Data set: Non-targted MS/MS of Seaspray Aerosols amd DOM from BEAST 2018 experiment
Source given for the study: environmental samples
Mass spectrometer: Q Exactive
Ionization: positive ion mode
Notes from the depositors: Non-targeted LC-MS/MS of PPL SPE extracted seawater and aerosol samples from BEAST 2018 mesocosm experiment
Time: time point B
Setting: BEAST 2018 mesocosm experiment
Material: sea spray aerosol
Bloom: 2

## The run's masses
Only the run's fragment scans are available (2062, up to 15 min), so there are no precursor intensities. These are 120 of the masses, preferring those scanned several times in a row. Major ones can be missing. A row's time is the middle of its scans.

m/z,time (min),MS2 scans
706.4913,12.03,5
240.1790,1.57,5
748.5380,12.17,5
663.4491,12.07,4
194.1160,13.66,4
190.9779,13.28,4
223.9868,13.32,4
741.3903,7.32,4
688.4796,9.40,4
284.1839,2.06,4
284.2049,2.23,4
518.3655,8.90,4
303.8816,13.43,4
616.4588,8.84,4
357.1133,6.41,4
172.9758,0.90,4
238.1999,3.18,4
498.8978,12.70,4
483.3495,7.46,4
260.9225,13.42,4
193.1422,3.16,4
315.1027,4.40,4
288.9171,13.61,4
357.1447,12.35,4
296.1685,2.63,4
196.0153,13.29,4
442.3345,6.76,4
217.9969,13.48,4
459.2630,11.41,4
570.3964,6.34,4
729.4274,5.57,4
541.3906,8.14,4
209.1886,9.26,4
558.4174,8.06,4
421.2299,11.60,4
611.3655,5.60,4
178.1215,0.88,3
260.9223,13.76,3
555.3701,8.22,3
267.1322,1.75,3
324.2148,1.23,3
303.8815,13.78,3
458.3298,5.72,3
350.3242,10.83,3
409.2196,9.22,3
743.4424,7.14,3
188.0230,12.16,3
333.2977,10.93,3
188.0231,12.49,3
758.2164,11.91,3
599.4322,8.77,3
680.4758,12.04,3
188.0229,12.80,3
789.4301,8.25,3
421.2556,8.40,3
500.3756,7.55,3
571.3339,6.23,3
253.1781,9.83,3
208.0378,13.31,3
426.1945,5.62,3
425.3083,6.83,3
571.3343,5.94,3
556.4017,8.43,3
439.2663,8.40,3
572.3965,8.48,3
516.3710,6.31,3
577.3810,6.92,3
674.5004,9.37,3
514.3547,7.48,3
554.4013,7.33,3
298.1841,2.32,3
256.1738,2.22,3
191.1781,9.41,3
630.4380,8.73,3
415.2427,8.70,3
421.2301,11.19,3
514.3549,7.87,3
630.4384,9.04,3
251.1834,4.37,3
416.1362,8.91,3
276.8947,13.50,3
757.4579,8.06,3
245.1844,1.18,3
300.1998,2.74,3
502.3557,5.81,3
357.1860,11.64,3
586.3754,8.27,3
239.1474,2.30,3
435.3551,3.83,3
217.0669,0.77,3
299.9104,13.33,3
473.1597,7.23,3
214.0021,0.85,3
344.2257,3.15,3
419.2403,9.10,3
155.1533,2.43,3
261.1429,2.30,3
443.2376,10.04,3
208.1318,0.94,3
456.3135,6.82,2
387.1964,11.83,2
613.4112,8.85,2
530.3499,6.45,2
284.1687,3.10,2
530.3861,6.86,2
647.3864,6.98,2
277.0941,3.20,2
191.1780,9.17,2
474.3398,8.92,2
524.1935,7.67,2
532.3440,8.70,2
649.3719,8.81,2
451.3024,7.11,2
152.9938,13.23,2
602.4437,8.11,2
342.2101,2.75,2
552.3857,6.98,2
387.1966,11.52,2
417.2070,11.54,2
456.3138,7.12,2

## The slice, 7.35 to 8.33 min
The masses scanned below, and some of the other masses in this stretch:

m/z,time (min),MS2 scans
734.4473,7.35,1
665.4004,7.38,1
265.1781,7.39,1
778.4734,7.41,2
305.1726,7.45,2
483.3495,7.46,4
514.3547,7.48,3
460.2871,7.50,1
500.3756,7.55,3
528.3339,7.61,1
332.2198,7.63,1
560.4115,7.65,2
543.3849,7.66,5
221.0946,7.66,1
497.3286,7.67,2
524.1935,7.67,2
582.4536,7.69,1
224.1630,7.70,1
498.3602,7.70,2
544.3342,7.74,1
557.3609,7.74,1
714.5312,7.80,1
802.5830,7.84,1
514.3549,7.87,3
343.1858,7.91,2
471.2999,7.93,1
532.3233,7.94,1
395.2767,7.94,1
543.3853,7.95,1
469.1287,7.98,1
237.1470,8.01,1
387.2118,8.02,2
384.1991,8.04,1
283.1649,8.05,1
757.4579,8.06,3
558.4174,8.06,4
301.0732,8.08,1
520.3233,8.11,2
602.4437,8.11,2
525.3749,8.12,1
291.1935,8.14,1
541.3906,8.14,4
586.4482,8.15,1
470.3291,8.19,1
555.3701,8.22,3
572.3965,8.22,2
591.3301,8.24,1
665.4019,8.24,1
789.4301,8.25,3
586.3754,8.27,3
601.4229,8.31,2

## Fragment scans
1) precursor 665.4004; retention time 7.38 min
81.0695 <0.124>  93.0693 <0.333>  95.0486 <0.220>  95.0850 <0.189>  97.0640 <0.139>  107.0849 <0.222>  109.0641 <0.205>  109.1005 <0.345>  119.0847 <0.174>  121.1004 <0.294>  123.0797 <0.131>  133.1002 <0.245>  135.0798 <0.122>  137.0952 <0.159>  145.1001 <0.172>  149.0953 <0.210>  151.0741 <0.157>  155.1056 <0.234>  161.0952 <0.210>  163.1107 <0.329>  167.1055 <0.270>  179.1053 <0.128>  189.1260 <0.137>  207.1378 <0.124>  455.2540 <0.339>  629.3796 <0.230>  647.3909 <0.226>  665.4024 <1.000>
Ion formula probably C40H57O8+. Confidence 0.79.
Assigned peaks:
  m/z 81.0695 C6H9+
  m/z 93.0693 C7H9+
  m/z 95.0486 C6H7O+
  m/z 95.0850 C7H11+
  m/z 97.0640 C6H9O+
  m/z 107.0849 C8H11+
  m/z 109.0641 C7H9O+
  m/z 109.1005 C8H13+
  m/z 119.0847 C9H11+
  m/z 121.1004 C9H13+
  m/z 123.0797 C8H11O+
  m/z 133.1002 C10H13+
  m/z 135.0798 C9H11O+
  m/z 137.0952 C9H13O+
  m/z 145.1001 C11H13+
  m/z 149.0953 C10H13O+
  m/z 151.0741 C9H11O2+
  m/z 155.1056 C9H15O2+
  m/z 161.0952 C11H13O+
  m/z 163.1107 C11H15O+
  m/z 167.1055 C10H15O2+
  m/z 179.1053 C11H15O2+
  m/z 189.1260 C13H17O+
  m/z 629.3796 C40H53O6+
  m/z 647.3909 C40H55O7+
  m/z 665.4024 precursor

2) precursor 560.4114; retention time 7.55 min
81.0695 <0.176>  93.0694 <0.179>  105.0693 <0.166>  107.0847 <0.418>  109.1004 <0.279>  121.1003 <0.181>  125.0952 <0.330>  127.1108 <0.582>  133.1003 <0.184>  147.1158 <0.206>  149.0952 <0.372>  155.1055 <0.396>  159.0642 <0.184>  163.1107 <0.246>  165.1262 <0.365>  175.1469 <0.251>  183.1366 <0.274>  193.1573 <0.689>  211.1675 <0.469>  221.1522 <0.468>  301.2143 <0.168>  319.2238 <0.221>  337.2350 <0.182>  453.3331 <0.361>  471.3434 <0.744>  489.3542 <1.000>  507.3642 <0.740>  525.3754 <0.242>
Ion formula probably C30H58NO8+. The call may need more than this one scan. Confidence 0.58.
Assigned peaks:
  m/z 81.0695 C6H9+
  m/z 93.0694 C7H9+
  m/z 105.0693 C8H9+
  m/z 107.0847 C8H11+
  m/z 109.1004 C8H13+
  m/z 121.1003 C9H13+
  m/z 125.0952 C8H13O+
  m/z 127.1108 C8H15O+
  m/z 133.1003 C10H13+
  m/z 147.1158 C11H15+
  m/z 149.0952 C10H13O+
  m/z 155.1055 C9H15O2+
  m/z 159.0642 C7H11O4+
  m/z 163.1107 C11H15O+
  m/z 165.1262 C11H17O+
  m/z 175.1469 C13H19+
  m/z 183.1366 C11H19O2+
  m/z 193.1573 C13H21O+
  m/z 211.1675 C13H23O2+
  m/z 221.1522 C14H21O2+
  m/z 301.2143 C20H29O2+
  m/z 471.3434 C30H47O4+
  m/z 489.3542 C30H49O5+
  m/z 507.3642 C30H51O6+
  m/z 525.3754 C30H53O7+

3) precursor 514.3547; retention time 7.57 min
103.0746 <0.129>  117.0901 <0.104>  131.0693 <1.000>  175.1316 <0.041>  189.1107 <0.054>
C24H52NO10+; most likely C24H48O10 as [M+NH4]+. No structure assigned. Confidence 0.98. Class: Organooxygen compounds.
Assigned peaks:
  m/z 103.0746 C5H11O2+
  m/z 117.0901 C6H13O2+
  m/z 131.0693 C6H11O3+
  m/z 175.1316 C9H19O3+
  m/z 189.1107 C9H17O4+
Structure candidates for C24H48O10 [M+NH4]+, most likely first:
  CC(O)COC(C)COC(C)COC(C)COC(C)COC(C)COC(C)COC(C)C(=O)O (in silico) (0.13)
  CC(O)COC(C)COC(C)COC(C)COC(C)COC(C)COC(C)COCCC(=O)O (0.10)
  CC(O)COC(C)COC(C)COC(C)C(=O)OC(C)COC(C)COC(C)COC(C)CO (0.04)
  none of these (0.73)

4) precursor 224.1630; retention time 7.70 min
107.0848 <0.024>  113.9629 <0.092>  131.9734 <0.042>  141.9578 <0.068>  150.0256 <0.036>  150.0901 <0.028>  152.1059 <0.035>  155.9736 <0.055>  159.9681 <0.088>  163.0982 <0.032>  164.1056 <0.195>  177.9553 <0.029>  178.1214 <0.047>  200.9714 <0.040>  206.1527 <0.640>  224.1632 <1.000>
C13H22NO2+; most likely C13H21NO2 as [M+H]+. No structure assigned. Confidence 0.85.
Assigned peaks:
  m/z 150.0901 C9H12NO+
  m/z 152.1059 C9H14NO+
  m/z 164.1056 C10H14NO+
  m/z 178.1214 C11H16NO+
  m/z 206.1527 C13H20NO+
  m/z 224.1632 precursor

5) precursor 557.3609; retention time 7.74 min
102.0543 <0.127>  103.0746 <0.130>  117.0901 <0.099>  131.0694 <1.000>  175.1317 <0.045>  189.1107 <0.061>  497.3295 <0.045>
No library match. No confident formula. Fragments with one fitting formula: 131.0694 C6H11O3+, 117.0901 C6H13O2+, 103.0746 C5H11O2+, 102.0543 C4H8NO2+.

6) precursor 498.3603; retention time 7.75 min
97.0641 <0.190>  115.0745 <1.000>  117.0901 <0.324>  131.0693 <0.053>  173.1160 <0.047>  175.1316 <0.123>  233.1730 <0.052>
C24H52NO9+; most likely C24H48O9 as [M+NH4]+. No structure assigned. Confidence 0.92.
Assigned peaks:
  m/z 97.0641 C6H9O+
  m/z 115.0745 C6H11O2+
  m/z 117.0901 C6H13O2+
  m/z 131.0693 C6H11O3+
  m/z 173.1160 C9H17O3+
  m/z 175.1316 C9H19O3+
  m/z 233.1730 C12H25O4+

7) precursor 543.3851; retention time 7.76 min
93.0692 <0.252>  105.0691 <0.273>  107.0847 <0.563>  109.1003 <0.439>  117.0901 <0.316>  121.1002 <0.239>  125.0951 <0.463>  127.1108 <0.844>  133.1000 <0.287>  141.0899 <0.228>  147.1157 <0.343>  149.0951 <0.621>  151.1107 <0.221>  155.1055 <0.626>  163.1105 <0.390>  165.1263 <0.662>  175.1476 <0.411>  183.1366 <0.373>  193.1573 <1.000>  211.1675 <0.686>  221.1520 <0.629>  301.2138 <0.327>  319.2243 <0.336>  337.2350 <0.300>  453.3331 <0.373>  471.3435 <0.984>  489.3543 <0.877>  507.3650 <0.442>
C30H55O8+; most likely C30H54O8 as [M+H]+. No structure assigned. Confidence 0.93.
Assigned peaks:
  m/z 93.0692 C7H9+
  m/z 105.0691 C8H9+
  m/z 107.0847 C8H11+
  m/z 109.1003 C8H13+
  m/z 117.0901 C6H13O2+
  m/z 121.1002 C9H13+
  m/z 125.0951 C8H13O+
  m/z 127.1108 C8H15O+
  m/z 133.1000 C10H13+
  m/z 141.0899 C8H13O2+
  m/z 147.1157 C11H15+
  m/z 149.0951 C10H13O+
  m/z 151.1107 C10H15O+
  m/z 155.1055 C9H15O2+
  m/z 163.1105 C11H15O+
  m/z 165.1263 C11H17O+
  m/z 175.1476 C13H19+
  m/z 183.1366 C11H19O2+
  m/z 193.1573 C13H21O+
  m/z 211.1675 C13H23O2+
  m/z 221.1520 C14H21O2+
  m/z 337.2350 C20H33O4+
  m/z 453.3331 C30H45O3+
  m/z 471.3435 C30H47O4+
  m/z 489.3543 C30H49O5+
  m/z 507.3650 C30H51O6+

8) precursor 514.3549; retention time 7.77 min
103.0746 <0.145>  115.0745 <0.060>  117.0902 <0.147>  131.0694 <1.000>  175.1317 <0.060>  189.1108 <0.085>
C24H52NO10+; most likely C24H48O10 as [M+NH4]+. No structure assigned. Confidence 0.98. Class: Organooxygen compounds.
Assigned peaks:
  m/z 103.0746 C5H11O2+
  m/z 115.0745 C6H11O2+
  m/z 117.0902 C6H13O2+
  m/z 131.0694 C6H11O3+
  m/z 175.1317 C9H19O3+
  m/z 189.1108 C9H17O4+
Structure candidates for C24H48O10 [M+NH4]+, most likely first:
  CC(O)COC(C)COC(C)COC(C)COC(C)COC(C)COC(C)COC(C)C(=O)O (in silico) (0.13)
  CC(O)COC(C)COC(C)COC(C)COC(C)COC(C)COC(C)COCCC(=O)O (0.10)
  CC(O)COC(C)COC(C)COC(C)C(=O)OC(C)COC(C)COC(C)COC(C)CO (0.04)
  none of these (0.73)

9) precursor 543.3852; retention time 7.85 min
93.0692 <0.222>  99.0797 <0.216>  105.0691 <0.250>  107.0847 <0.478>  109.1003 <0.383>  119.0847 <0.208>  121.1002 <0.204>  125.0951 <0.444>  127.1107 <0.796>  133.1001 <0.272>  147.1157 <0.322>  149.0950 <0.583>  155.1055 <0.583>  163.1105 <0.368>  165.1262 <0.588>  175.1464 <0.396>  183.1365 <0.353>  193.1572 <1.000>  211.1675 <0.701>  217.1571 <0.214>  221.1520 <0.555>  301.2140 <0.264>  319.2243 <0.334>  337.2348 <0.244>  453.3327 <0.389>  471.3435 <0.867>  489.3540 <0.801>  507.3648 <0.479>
C30H55O8+; most likely C30H54O8 as [M+H]+. No structure assigned. Confidence 0.93. Class: Prenol lipids.
Assigned peaks:
  m/z 93.0692 C7H9+
  m/z 99.0797 C6H11O+
  m/z 105.0691 C8H9+
  m/z 107.0847 C8H11+
  m/z 109.1003 C8H13+
  m/z 119.0847 C9H11+
  m/z 121.1002 C9H13+
  m/z 125.0951 C8H13O+
  m/z 127.1107 C8H15O+
  m/z 133.1001 C10H13+
  m/z 147.1157 C11H15+
  m/z 149.0950 C10H13O+
  m/z 155.1055 C9H15O2+
  m/z 163.1105 C11H15O+
  m/z 165.1262 C11H17O+
  m/z 175.1464 C13H19+
  m/z 183.1365 C11H19O2+
  m/z 193.1572 C13H21O+
  m/z 211.1675 C13H23O2+
  m/z 217.1571 C15H21O+
  m/z 221.1520 C14H21O2+
  m/z 337.2348 C20H33O4+
  m/z 453.3327 C30H45O3+
  m/z 471.3435 C30H47O4+
  m/z 489.3540 C30H49O5+
  m/z 507.3648 C30H51O6+

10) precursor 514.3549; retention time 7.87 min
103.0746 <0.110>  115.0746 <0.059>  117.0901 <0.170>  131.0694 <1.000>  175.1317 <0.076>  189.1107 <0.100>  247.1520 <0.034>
C24H52NO10+; most likely C24H48O10 as [M+NH4]+. No structure assigned. Confidence 0.98. Class: Organooxygen compounds.
Assigned peaks:
  m/z 103.0746 C5H11O2+
  m/z 115.0746 C6H11O2+
  m/z 117.0901 C6H13O2+
  m/z 131.0694 C6H11O3+
  m/z 175.1317 C9H19O3+
  m/z 189.1107 C9H17O4+
Structure candidates for C24H48O10 [M+NH4]+, most likely first:
  CC(O)COC(C)COC(C)COC(C)COC(C)COC(C)COC(C)COC(C)C(=O)O (in silico) (0.13)
  CC(O)COC(C)COC(C)COC(C)COC(C)COC(C)COC(C)COCCC(=O)O (0.10)
  CC(O)COC(C)COC(C)COC(C)C(=O)OC(C)COC(C)COC(C)COC(C)CO (0.04)
  none of these (0.73)

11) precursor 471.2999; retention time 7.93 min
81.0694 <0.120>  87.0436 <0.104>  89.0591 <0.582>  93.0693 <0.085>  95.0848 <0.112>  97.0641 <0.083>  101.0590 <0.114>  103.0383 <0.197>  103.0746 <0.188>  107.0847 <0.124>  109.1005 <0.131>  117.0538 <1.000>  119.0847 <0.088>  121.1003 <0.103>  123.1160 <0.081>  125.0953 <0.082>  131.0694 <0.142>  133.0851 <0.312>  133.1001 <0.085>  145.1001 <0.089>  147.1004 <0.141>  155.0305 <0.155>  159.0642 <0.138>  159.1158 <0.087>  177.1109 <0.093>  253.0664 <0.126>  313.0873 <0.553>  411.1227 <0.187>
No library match. No confident formula. Fragments with one fitting formula: 159.1158 C12H15+, 159.0642 C7H11O4+, 147.1004 C7H15O3+, 145.1001 C11H13+, 133.1001 C10H13+, 133.0851 C6H13O3+, 131.0694 C6H11O3+, 125.0953 C8H13O+, 123.1160 C9H15+, 121.1003 C9H13+, 119.0847 C9H11+, 117.0538 C5H9O3+, 109.1005 C8H13+, 107.0847 C8H11+, 103.0746 C5H11O2+, 103.0383 C4H7O3+, 101.0590 C5H9O2+, 97.0641 C6H9O+, 95.0848 C7H11+, 93.0693 C7H9+, 89.0591 C4H9O2+, 87.0436 C4H7O2+, 81.0694 C6H9+.

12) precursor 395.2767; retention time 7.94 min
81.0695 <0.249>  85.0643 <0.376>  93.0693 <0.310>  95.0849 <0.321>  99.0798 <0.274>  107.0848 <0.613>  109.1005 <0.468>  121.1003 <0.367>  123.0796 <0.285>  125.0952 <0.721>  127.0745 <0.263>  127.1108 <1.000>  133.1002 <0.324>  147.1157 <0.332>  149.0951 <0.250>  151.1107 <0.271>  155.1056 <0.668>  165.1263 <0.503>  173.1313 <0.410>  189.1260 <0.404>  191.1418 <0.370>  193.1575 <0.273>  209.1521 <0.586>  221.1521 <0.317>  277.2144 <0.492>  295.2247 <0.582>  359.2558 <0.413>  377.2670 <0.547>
The ion is C23H39O5+. Confidence 0.98.
Assigned peaks:
  m/z 81.0695 C6H9+
  m/z 85.0643 C5H9O+
  m/z 93.0693 C7H9+
  m/z 95.0849 C7H11+
  m/z 99.0798 C6H11O+
  m/z 107.0848 C8H11+
  m/z 109.1005 C8H13+
  m/z 121.1003 C9H13+
  m/z 123.0796 C8H11O+
  m/z 125.0952 C8H13O+
  m/z 127.0745 C7H11O2+
  m/z 127.1108 C8H15O+
  m/z 133.1002 C10H13+
  m/z 147.1157 C11H15+
  m/z 149.0951 C10H13O+
  m/z 151.1107 C10H15O+
  m/z 155.1056 C9H15O2+
  m/z 165.1263 C11H17O+
  m/z 173.1313 C13H17+
  m/z 189.1260 C13H17O+
  m/z 191.1418 C13H19O+
  m/z 193.1575 C13H21O+
  m/z 209.1521 C13H21O2+
  m/z 221.1521 C14H21O2+
  m/z 277.2144 C18H29O2+
  m/z 295.2247 C18H31O3+
  m/z 359.2558 C23H35O3+
  m/z 377.2670 C23H37O4+

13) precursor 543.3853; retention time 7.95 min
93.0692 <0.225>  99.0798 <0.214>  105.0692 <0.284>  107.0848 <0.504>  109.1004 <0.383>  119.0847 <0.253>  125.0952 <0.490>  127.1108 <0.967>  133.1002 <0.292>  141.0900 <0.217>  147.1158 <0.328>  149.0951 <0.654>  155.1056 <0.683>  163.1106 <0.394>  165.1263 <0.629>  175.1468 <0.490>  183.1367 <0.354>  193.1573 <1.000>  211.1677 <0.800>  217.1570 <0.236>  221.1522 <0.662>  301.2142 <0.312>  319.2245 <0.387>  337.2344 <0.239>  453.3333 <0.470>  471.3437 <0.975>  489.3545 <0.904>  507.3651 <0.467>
C30H55O8+; most likely C30H54O8 as [M+H]+. No structure assigned. Confidence 0.93.
Assigned peaks:
  m/z 93.0692 C7H9+
  m/z 99.0798 C6H11O+
  m/z 105.0692 C8H9+
  m/z 107.0848 C8H11+
  m/z 109.1004 C8H13+
  m/z 119.0847 C9H11+
  m/z 125.0952 C8H13O+
  m/z 127.1108 C8H15O+
  m/z 133.1002 C10H13+
  m/z 141.0900 C8H13O2+
  m/z 147.1158 C11H15+
  m/z 149.0951 C10H13O+
  m/z 155.1056 C9H15O2+
  m/z 163.1106 C11H15O+
  m/z 165.1263 C11H17O+
  m/z 175.1468 C13H19+
  m/z 183.1367 C11H19O2+
  m/z 193.1573 C13H21O+
  m/z 211.1677 C13H23O2+
  m/z 217.1570 C15H21O+
  m/z 221.1522 C14H21O2+
  m/z 337.2344 C20H33O4+
  m/z 453.3333 C30H45O3+
  m/z 471.3437 C30H47O4+
  m/z 489.3545 C30H49O5+
  m/z 507.3651 C30H51O6+

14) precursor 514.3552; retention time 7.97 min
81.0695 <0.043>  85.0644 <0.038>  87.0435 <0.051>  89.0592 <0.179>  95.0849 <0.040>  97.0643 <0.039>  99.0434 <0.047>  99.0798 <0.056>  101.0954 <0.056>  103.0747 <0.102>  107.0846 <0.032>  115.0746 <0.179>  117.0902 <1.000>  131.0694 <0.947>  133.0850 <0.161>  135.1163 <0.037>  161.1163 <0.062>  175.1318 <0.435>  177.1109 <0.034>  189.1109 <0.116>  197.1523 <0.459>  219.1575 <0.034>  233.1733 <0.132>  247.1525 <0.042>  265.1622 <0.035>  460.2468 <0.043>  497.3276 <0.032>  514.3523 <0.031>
C24H52NO10+; most likely C24H48O10 as [M+NH4]+. No structure assigned. Confidence 0.95.
Assigned peaks:
  m/z 81.0695 C6H9+
  m/z 87.0435 C4H7O2+
  m/z 89.0592 C4H9O2+
  m/z 95.0849 C7H11+
  m/z 99.0434 C5H7O2+
  m/z 99.0798 C6H11O+
  m/z 101.0954 C6H13O+
  m/z 103.0747 C5H11O2+
  m/z 115.0746 C6H11O2+
  m/z 117.0902 C6H13O2+
  m/z 131.0694 C6H11O3+
  m/z 133.0850 C6H13O3+
  m/z 161.1163 C8H17O3+
  m/z 175.1318 C9H19O3+
  m/z 189.1109 C9H17O4+
  m/z 197.1523 C12H21O2+
  m/z 233.1733 C12H25O4+
  m/z 247.1525 C12H23O5+
  m/z 514.3523 precursor
Structure candidates for C24H48O10 [M+NH4]+, most likely first:
  CC(O)COC(C)COC(C)COC(C)COC(C)COC(C)COC(C)COC(C)C(=O)O (in silico) (0.12)
  CC(O)COC(C)COC(C)COC(C)C(=O)OC(C)COC(C)COC(C)COC(C)CO (0.07)
  CC(O)COC(C)COC(C)COC(C)COC(C)COC(C)COC(C)COCCC(=O)O (0.05)
  none of these (0.76)

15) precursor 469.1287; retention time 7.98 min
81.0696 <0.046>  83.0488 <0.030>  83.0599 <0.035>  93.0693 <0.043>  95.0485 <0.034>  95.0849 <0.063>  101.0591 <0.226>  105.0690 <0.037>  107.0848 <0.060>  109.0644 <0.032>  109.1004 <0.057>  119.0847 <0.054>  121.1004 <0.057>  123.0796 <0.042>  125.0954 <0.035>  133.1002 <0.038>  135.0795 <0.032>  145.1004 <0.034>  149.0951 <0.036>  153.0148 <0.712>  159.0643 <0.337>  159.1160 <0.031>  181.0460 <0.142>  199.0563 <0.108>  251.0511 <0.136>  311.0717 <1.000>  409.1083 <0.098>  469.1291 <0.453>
C19H26NaO12+; most likely C19H26O12 as [M+Na]+. No structure assigned. Confidence 0.97. Class: Carboxylic acids and derivatives.
Assigned peaks:
  m/z 81.0696 C6H9+
  m/z 93.0693 C7H9+
  m/z 95.0849 C7H11+
  m/z 101.0591 C5H9O2+
  m/z 107.0848 C8H11+
  m/z 109.1004 C8H13+
  m/z 119.0847 C9H11+
  m/z 121.1004 C9H13+
  m/z 123.0796 C8H11O+
  m/z 153.0148 C5H6NaO4+
  m/z 159.0643 C7H11O4+
  m/z 181.0460 C7H10NaO4+
  m/z 199.0563 C7H12NaO5+
  m/z 251.0511 C10H12NaO6+
  m/z 311.0717 C12H16NaO8+
  m/z 409.1083 C17H22NaO10+
  m/z 469.1291 precursor

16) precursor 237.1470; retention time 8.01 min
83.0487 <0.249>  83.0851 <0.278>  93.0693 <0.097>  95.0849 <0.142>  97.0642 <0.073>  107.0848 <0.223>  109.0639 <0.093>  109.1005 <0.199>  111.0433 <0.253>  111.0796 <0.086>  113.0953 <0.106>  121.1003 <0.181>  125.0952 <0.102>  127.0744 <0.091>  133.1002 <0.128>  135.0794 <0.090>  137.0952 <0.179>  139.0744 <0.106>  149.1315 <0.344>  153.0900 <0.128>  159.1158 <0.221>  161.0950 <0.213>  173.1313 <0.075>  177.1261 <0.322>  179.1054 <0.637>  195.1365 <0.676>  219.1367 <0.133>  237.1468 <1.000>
C14H21O3+; most likely C14H20O3 as [M+H]+. No structure assigned. Confidence 0.78.
Assigned peaks:
  m/z 83.0487 C5H7O+
  m/z 83.0851 C6H11+
  m/z 93.0693 C7H9+
  m/z 95.0849 C7H11+
  m/z 97.0642 C6H9O+
  m/z 107.0848 C8H11+
  m/z 109.0639 C7H9O+
  m/z 109.1005 C8H13+
  m/z 111.0433 C6H7O2+
  m/z 111.0796 C7H11O+
  m/z 113.0953 C7H13O+
  m/z 121.1003 C9H13+
  m/z 125.0952 C8H13O+
  m/z 127.0744 C7H11O2+
  m/z 133.1002 C10H13+
  m/z 135.0794 C9H11O+
  m/z 137.0952 C9H13O+
  m/z 139.0744 C8H11O2+
  m/z 149.1315 C11H17+
  m/z 153.0900 C9H13O2+
  m/z 159.1158 C12H15+
  m/z 161.0950 C11H13O+
  m/z 173.1313 C13H17+
  m/z 177.1261 C12H17O+
  m/z 179.1054 C11H15O2+
  m/z 195.1365 C12H19O2+
  m/z 219.1367 C14H19O2+
  m/z 237.1468 precursor

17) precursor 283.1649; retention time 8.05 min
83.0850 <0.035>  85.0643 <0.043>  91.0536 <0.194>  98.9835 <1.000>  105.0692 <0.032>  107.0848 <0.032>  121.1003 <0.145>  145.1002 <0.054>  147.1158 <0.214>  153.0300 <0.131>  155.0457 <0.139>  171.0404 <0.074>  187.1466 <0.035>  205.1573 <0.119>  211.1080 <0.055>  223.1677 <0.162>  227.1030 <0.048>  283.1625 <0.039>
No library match. Formula candidates: C12H28O5P+, score 0.32; C17H24NaO2+, score 0.10. Fragments with one fitting formula: 147.1158 C11H15+, 145.1002 C11H13+, 121.1003 C9H13+, 91.0536 C7H7+.

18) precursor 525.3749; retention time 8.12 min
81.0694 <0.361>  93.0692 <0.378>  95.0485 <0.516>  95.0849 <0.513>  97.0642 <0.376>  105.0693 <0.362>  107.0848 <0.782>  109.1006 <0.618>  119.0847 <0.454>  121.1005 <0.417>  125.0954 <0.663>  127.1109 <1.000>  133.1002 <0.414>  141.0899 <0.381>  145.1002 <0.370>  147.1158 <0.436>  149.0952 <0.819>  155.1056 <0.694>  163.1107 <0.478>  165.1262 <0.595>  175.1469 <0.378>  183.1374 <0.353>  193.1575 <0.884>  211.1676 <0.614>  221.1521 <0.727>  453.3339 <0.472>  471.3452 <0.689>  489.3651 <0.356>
C30H53O7+; most likely C30H52O7 as [M+H]+. No structure assigned. Confidence 0.83. Class: Prenol lipids.
Assigned peaks:
  m/z 81.0694 C6H9+
  m/z 93.0692 C7H9+
  m/z 95.0485 C6H7O+
  m/z 95.0849 C7H11+
  m/z 97.0642 C6H9O+
  m/z 105.0693 C8H9+
  m/z 107.0848 C8H11+
  m/z 109.1006 C8H13+
  m/z 119.0847 C9H11+
  m/z 121.1005 C9H13+
  m/z 125.0954 C8H13O+
  m/z 127.1109 C8H15O+
  m/z 133.1002 C10H13+
  m/z 141.0899 C8H13O2+
  m/z 145.1002 C11H13+
  m/z 147.1158 C11H15+
  m/z 149.0952 C10H13O+
  m/z 155.1056 C9H15O2+
  m/z 163.1107 C11H15O+
  m/z 165.1262 C11H17O+
  m/z 175.1469 C13H19+
  m/z 183.1374 C11H19O2+
  m/z 193.1575 C13H21O+
  m/z 211.1676 C13H23O2+
  m/z 221.1521 C14H21O2+
  m/z 453.3339 C30H45O3+

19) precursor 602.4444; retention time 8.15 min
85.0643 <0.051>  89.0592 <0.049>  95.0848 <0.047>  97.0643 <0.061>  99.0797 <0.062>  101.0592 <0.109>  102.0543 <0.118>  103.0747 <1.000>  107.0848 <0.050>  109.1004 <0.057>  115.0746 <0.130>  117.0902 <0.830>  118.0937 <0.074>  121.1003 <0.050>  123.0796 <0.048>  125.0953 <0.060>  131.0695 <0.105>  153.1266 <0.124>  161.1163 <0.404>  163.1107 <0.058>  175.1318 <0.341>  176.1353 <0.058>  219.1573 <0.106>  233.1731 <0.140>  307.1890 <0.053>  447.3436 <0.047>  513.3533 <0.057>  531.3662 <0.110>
C29H64NO11+; most likely C29H60O11 as [M+NH4]+. No structure assigned. Confidence 0.94.
Assigned peaks:
  m/z 85.0643 C5H9O+
  m/z 89.0592 C4H9O2+
  m/z 95.0848 C7H11+
  m/z 97.0643 C6H9O+
  m/z 99.0797 C6H11O+
  m/z 101.0592 C5H9O2+
  m/z 103.0747 C5H11O2+
  m/z 107.0848 C8H11+
  m/z 109.1004 C8H13+
  m/z 115.0746 C6H11O2+
  m/z 117.0902 C6H13O2+
  m/z 121.1003 C9H13+
  m/z 123.0796 C8H11O+
  m/z 125.0953 C8H13O+
  m/z 131.0695 C6H11O3+
  m/z 153.1266 C10H17O+
  m/z 161.1163 C8H17O3+
  m/z 163.1107 C11H15O+
  m/z 175.1318 C9H19O3+
  m/z 219.1573 C11H23O4+
  m/z 233.1731 C12H25O4+
  m/z 307.1890 C18H27O4+

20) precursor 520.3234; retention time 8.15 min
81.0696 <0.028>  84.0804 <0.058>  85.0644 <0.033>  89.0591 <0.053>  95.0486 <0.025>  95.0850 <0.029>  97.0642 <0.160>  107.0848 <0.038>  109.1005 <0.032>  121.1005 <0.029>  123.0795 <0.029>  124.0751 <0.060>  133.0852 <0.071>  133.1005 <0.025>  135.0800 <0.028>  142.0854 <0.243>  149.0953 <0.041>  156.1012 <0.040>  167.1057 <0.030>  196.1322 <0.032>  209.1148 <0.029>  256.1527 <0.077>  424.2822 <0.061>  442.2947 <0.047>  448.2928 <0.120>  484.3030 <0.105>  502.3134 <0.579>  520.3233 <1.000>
The ion is C29H46NO7+. Confidence 0.97.
Assigned peaks:
  m/z 81.0696 C6H9+
  m/z 84.0804 C5H10N+
  m/z 85.0644 C5H9O+
  m/z 95.0486 C6H7O+
  m/z 95.0850 C7H11+
  m/z 97.0642 C6H9O+
  m/z 107.0848 C8H11+
  m/z 109.1005 C8H13+
  m/z 121.1005 C9H13+
  m/z 123.0795 C8H11O+
  m/z 124.0751 C7H10NO+
  m/z 133.1005 C10H13+
  m/z 135.0800 C9H11O+
  m/z 142.0854 C7H12NO2+
  m/z 149.0953 C10H13O+
  m/z 156.1012 C8H14NO2+
  m/z 167.1057 C10H15O2+
  m/z 196.1322 C11H18NO2+
  m/z 256.1527 C13H22NO4+
  m/z 424.2822 C27H38NO3+
  m/z 484.3030 C29H42NO5+
  m/z 502.3134 C29H44NO6+
  m/z 520.3233 precursor

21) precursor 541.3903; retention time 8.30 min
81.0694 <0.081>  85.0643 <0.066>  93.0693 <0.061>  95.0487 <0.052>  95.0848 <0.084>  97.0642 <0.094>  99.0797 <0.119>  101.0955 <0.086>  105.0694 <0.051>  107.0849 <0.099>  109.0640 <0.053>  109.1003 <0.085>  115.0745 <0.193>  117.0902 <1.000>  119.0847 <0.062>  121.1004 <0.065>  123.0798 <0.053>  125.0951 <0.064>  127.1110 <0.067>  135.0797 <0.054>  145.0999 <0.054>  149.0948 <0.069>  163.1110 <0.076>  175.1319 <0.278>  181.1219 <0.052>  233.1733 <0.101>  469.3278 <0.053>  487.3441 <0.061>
[M+H]+ of C27H56O10, probably PPG (9), CC(O)COC(C)COC(C)COC(C)COC(C)COC(C)COC(C)COC(C)COC(C)CO. Confidence 0.83. Class: Organooxygen compounds.
Assigned peaks:
  m/z 81.0694 C6H9+
  m/z 85.0643 C5H9O+
  m/z 93.0693 C7H9+
  m/z 95.0487 C6H7O+
  m/z 95.0848 C7H11+
  m/z 97.0642 C6H9O+
  m/z 99.0797 C6H11O+
  m/z 101.0955 C6H13O+
  m/z 105.0694 C8H9+
  m/z 107.0849 C8H11+
  m/z 109.0640 C7H9O+
  m/z 109.1003 C8H13+
  m/z 115.0745 C6H11O2+
  m/z 117.0902 C6H13O2+
  m/z 119.0847 C9H11+
  m/z 121.1004 C9H13+
  m/z 123.0798 C8H11O+
  m/z 125.0951 C8H13O+
  m/z 127.1110 C8H15O+
  m/z 135.0797 C9H11O+
  m/z 145.0999 C11H13+
  m/z 149.0948 C10H13O+
  m/z 163.1110 C11H15O+
  m/z 175.1319 C9H19O3+
  m/z 181.1219 C11H17O2+
  m/z 233.1733 C12H25O4+
Structure candidates for C27H56O10 [M+H]+, most likely first:
  PPG (9), CC(O)COC(C)COC(C)COC(C)COC(C)COC(C)COC(C)COC(C)COC(C)CO (0.83)
  none of these (0.17)

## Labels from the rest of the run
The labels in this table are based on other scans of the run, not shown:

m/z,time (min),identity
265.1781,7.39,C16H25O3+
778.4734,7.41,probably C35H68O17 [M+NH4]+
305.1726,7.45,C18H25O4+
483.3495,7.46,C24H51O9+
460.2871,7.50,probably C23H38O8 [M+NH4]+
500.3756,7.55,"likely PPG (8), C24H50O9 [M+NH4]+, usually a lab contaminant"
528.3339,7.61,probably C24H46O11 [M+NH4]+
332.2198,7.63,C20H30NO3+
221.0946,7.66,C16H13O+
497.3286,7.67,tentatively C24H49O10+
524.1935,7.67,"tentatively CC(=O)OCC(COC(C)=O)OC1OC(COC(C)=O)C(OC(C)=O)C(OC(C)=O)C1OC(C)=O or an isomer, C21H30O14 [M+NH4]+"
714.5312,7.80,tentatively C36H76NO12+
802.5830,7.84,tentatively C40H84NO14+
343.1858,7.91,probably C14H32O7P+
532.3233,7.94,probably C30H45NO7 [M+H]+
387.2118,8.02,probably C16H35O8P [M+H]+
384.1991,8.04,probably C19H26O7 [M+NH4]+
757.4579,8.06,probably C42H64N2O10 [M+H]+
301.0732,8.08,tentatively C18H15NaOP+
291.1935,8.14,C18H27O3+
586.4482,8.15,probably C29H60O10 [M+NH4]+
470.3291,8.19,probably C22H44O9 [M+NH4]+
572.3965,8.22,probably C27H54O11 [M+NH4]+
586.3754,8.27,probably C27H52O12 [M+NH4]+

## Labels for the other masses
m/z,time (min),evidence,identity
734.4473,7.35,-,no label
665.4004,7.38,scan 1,tentatively C40H57O8+
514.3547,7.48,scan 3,probably C24H48O10 [M+NH4]+
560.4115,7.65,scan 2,tentatively C30H58NO8+
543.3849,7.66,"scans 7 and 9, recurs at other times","probably C30H54O8 [M+H]+ (perhaps background, or a peak's tail)"
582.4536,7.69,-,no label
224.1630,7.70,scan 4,probably C13H21NO2 [M+H]+
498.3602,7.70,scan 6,probably C24H48O9 [M+NH4]+
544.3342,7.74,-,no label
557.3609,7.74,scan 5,no label
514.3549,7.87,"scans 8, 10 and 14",probably C24H48O10 [M+NH4]+
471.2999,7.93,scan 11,no label
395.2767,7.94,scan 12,C23H39O5+
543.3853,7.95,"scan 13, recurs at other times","probably C30H54O8 [M+H]+ (perhaps background, or a peak's tail)"
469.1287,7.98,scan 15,probably C19H26O12 [M+Na]+
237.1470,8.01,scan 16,probably C14H20O3 [M+H]+
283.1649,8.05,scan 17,no label
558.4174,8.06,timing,"probably [M+NH4]+ of the molecule that gives 541.3906 (likely PPG (9)), usually a lab contaminant"
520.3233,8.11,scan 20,C29H46NO7+
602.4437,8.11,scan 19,probably C29H60O11 [M+NH4]+
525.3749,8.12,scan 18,probably C30H52O7 [M+H]+
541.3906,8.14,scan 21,"likely PPG (9), C27H56O10 [M+H]+, usually a lab contaminant"
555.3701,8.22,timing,probably [M+H]+ of the molecule that gives 572.3965 (C27H54O11)
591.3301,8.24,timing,probably [M+Na]+ of the molecule that gives 586.3754 (C27H52O12)
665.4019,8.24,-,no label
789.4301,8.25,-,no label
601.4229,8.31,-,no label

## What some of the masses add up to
- At 8.14 min, 2 masses probably come from one molecule, likely PPG (9) (C27H56O10), usually a lab contaminant: 541.3906 [M+H]+ and 558.4174 [M+NH4]+.
- At 8.22 min, 2 masses probably come from one molecule, C27H54O11: 572.3965 [M+NH4]+ and 555.3701 [M+H]+.
- At 8.27 min, 2 masses probably come from one molecule, C27H52O12: 586.3754 [M+NH4]+ and 591.3301 [M+Na]+.